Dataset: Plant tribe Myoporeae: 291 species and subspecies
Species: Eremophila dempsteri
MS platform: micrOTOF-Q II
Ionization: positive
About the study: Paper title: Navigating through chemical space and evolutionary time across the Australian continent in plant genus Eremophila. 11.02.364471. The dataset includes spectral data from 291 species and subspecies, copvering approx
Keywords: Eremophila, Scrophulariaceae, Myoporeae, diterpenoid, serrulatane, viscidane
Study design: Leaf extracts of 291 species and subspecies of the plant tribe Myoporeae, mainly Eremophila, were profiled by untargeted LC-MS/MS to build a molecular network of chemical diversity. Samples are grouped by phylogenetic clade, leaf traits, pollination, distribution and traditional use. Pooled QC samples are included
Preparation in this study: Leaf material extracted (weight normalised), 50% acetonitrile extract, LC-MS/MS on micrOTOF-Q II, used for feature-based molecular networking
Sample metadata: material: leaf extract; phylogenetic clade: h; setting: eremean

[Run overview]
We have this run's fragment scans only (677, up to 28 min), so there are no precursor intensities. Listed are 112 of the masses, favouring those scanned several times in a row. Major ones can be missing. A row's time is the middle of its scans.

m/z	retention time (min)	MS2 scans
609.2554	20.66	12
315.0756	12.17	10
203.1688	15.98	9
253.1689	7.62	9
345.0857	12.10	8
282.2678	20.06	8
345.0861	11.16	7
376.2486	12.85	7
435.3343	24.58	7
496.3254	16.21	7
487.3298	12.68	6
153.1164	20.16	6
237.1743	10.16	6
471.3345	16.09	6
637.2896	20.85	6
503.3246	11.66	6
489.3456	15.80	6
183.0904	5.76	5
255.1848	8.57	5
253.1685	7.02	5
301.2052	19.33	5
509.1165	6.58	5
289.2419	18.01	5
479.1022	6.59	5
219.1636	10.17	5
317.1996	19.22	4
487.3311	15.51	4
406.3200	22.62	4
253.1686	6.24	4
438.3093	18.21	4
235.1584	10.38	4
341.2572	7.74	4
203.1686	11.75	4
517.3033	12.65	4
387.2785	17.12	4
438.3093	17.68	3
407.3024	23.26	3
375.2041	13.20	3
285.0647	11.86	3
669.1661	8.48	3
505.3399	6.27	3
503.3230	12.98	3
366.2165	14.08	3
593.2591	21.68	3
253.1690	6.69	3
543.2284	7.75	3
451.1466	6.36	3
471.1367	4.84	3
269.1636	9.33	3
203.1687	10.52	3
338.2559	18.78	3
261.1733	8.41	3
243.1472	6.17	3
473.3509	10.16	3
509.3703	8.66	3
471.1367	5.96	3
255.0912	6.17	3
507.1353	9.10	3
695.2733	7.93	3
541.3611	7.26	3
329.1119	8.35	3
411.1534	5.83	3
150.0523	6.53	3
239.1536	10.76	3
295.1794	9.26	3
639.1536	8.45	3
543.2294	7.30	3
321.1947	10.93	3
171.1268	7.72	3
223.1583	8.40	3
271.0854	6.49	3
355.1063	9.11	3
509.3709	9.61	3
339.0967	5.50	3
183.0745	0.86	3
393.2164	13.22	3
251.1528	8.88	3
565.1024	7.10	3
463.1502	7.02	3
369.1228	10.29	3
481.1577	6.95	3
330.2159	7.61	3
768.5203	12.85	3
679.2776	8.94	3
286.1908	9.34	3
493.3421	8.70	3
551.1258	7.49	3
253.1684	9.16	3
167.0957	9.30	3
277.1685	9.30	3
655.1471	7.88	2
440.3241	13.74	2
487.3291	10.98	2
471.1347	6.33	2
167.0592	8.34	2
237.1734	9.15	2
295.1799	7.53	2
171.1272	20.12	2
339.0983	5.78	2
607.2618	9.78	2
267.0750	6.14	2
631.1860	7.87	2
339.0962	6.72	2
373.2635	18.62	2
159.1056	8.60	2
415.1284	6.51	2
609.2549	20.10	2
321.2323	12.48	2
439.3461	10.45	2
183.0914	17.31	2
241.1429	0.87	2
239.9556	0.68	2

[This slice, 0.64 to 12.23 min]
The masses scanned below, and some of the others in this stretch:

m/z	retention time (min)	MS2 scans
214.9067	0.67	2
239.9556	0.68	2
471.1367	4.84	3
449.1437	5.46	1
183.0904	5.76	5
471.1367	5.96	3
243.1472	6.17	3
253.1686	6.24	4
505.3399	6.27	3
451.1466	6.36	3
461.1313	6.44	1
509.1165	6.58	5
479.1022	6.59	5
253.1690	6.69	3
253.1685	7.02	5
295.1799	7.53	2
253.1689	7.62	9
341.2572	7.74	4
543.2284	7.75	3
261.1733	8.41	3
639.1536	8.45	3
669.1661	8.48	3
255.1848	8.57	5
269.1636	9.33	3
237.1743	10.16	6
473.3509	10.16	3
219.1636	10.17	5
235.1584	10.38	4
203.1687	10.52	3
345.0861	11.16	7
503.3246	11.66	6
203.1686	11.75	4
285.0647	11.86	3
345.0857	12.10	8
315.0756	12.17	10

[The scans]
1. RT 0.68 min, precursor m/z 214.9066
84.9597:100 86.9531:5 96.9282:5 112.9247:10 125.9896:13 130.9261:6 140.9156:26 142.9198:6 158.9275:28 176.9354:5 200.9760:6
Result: Reads as inorganic or metal-containing ion. Estimated probability 0.80.

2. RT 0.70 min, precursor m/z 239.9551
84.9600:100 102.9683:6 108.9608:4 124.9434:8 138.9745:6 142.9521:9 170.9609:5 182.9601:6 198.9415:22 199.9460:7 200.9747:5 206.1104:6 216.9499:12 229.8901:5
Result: Reads as inorganic or metal-containing ion. Estimated probability 0.80.

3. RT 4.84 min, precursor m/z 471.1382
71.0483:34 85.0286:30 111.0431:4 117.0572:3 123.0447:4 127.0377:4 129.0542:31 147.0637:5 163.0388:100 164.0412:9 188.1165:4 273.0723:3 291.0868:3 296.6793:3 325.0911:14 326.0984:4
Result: Reads as metal adduct ion. Estimated probability 0.58.

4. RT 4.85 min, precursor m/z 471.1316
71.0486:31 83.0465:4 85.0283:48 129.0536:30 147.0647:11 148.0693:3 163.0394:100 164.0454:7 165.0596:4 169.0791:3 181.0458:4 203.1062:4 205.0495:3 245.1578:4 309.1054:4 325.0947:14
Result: Reads as metal adduct ion. Estimated probability 0.58.

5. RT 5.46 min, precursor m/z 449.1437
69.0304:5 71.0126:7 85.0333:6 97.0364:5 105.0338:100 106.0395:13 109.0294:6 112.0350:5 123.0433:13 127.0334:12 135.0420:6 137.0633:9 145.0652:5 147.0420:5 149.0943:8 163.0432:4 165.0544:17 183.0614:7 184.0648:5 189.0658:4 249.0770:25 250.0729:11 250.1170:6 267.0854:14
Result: Ion formula C22H25O10+; adduct and structure open. Estimated probability 0.93.
Fragment ions:
  71.0126: C3H3O2+
  105.0338: C7H5O+
  109.0294: C6H5O2+
  123.0433: C7H7O2+
  135.0420: C8H7O2+
  145.0652: C10H9O+
  149.0943: C10H13O+
  165.0544: C9H9O3+
  249.0770: C13H13O5+
  267.0854: C13H15O6+

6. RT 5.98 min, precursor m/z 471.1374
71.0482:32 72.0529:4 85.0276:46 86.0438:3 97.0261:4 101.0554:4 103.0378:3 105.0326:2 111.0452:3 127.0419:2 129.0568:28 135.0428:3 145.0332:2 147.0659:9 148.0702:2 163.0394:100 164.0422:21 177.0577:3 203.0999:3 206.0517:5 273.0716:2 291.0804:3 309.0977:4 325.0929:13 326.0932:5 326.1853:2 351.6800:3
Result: Reads as metal adduct ion. Estimated probability 0.58.

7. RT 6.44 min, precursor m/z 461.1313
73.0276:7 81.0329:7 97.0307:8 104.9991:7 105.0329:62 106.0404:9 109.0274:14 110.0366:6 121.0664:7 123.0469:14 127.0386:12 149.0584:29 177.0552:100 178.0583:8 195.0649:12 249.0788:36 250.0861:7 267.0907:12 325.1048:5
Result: Ion C19H25O13+, likely [M+H]+ of C19H24O13; structure open. Estimated probability 0.72.
Fragment ions:
  73.0276: C3H5O2+
  81.0329: C5H5O+
  105.0329: C7H5O+
  109.0274: C6H5O2+
  121.0664: C8H9O+
  127.0386: C6H7O3+
  149.0584: C9H9O2+
  177.0552: C10H9O3+
  195.0649: C10H11O4+

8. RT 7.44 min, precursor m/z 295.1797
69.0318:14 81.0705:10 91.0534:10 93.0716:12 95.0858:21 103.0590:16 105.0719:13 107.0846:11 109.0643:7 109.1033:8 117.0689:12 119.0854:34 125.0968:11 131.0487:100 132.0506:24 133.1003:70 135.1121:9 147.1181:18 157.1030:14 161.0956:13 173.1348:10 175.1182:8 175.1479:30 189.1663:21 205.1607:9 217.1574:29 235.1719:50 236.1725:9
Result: Tentative composition C19H23N2O+. Estimated probability 0.51.
Fragment ions:
  69.0318: C4H5O+
  81.0705: C6H9+
  91.0534: C7H7+
  93.0716: C7H9+
  95.0858: C7H11+
  107.0846: C8H11+
  109.0643: C7H9O+
  117.0689: C9H9+
  119.0854: C9H11+
  125.0968: C8H13O+
  131.0487: C9H7O+
  133.1003: C10H13+
  147.1181: C11H15+
  161.0956: C11H13O+
  175.1479: C13H19+
  217.1574: C15H21O+ loss of C4H2N2

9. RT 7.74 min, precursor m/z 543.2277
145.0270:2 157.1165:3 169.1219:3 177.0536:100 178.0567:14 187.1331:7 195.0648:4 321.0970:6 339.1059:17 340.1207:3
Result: Tentative composition C28H35N2O9+. Estimated probability 0.57.
Fragment ions:
  177.0536: C10H9O3+
  187.1331: C10H19O3+
  195.0648: C10H11O4+
  321.0970: C16H17O7+
  339.1059: C16H19O8+

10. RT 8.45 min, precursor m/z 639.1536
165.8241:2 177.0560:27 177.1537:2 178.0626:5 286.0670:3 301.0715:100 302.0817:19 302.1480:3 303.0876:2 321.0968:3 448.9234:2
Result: Tentative composition C28H31O17+. Estimated probability 0.83.
Fragment ions:
  177.0560: C10H9O3+
  301.0715: C16H13O6+

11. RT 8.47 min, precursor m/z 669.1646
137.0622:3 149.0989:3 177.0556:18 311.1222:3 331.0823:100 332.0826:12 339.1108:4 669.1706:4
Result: Ion formula C29H33O18+; adduct and structure open. Estimated probability 0.98. Class: Flavonoids.
Fragment ions:
  177.0556: C10H9O3+
  331.0823: C17H15O7+
  669.1706: precursor

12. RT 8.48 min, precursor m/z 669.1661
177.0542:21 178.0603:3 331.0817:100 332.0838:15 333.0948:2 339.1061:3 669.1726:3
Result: Ion formula C29H33O18+; adduct and structure open. Estimated probability 0.98. Class: Flavonoids.
Fragment ions:
  177.0542: C10H9O3+
  331.0817: C17H15O7+
  669.1726: precursor

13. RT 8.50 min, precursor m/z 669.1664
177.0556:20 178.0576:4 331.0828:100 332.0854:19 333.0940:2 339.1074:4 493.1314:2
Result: Ion formula C29H33O18+; adduct and structure open. Estimated probability 0.98. Class: Flavonoids.
Fragment ions:
  177.0556: C10H9O3+

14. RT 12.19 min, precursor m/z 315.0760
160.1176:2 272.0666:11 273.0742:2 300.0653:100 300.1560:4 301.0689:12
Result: Reads as metal adduct ion. Estimated probability 0.62.

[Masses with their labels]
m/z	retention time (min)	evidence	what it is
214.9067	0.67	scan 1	probably an inorganic or metal-containing ion
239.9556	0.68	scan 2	probably an inorganic or metal-containing ion
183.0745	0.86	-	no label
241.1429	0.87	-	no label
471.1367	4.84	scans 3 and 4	probably a metal adduct ion
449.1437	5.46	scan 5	C22H25O10+
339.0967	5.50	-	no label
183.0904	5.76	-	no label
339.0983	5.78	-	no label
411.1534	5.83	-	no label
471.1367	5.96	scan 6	probably a metal adduct ion
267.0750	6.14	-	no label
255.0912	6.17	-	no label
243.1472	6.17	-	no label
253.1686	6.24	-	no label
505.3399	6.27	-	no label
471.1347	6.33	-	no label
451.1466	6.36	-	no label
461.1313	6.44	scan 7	probably C19H24O13 [M+H]+
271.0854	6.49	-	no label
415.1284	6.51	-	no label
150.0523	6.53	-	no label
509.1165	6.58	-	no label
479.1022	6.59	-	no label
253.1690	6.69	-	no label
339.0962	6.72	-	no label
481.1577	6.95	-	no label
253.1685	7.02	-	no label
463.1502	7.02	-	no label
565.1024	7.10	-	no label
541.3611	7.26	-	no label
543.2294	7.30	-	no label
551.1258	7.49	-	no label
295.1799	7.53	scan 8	tentatively C19H23N2O+
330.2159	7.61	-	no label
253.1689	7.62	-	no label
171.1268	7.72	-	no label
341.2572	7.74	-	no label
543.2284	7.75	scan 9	tentatively C28H35N2O9+
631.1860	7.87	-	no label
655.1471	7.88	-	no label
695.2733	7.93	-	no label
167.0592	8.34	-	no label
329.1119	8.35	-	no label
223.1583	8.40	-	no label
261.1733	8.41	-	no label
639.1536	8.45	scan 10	tentatively C28H31O17+
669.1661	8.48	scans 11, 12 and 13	C29H33O18+
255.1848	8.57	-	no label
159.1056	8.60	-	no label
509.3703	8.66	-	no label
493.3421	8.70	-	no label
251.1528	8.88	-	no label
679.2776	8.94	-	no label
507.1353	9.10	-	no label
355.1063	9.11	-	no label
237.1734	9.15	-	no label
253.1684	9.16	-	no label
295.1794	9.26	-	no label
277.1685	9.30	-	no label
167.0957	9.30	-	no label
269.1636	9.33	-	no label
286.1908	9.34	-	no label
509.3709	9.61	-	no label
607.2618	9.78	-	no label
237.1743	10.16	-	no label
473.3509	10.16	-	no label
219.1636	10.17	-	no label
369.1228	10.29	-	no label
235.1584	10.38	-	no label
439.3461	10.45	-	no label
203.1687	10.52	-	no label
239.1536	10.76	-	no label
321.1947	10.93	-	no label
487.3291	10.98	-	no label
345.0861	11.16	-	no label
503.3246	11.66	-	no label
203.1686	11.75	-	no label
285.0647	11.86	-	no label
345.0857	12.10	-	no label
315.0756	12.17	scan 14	probably a metal adduct ion
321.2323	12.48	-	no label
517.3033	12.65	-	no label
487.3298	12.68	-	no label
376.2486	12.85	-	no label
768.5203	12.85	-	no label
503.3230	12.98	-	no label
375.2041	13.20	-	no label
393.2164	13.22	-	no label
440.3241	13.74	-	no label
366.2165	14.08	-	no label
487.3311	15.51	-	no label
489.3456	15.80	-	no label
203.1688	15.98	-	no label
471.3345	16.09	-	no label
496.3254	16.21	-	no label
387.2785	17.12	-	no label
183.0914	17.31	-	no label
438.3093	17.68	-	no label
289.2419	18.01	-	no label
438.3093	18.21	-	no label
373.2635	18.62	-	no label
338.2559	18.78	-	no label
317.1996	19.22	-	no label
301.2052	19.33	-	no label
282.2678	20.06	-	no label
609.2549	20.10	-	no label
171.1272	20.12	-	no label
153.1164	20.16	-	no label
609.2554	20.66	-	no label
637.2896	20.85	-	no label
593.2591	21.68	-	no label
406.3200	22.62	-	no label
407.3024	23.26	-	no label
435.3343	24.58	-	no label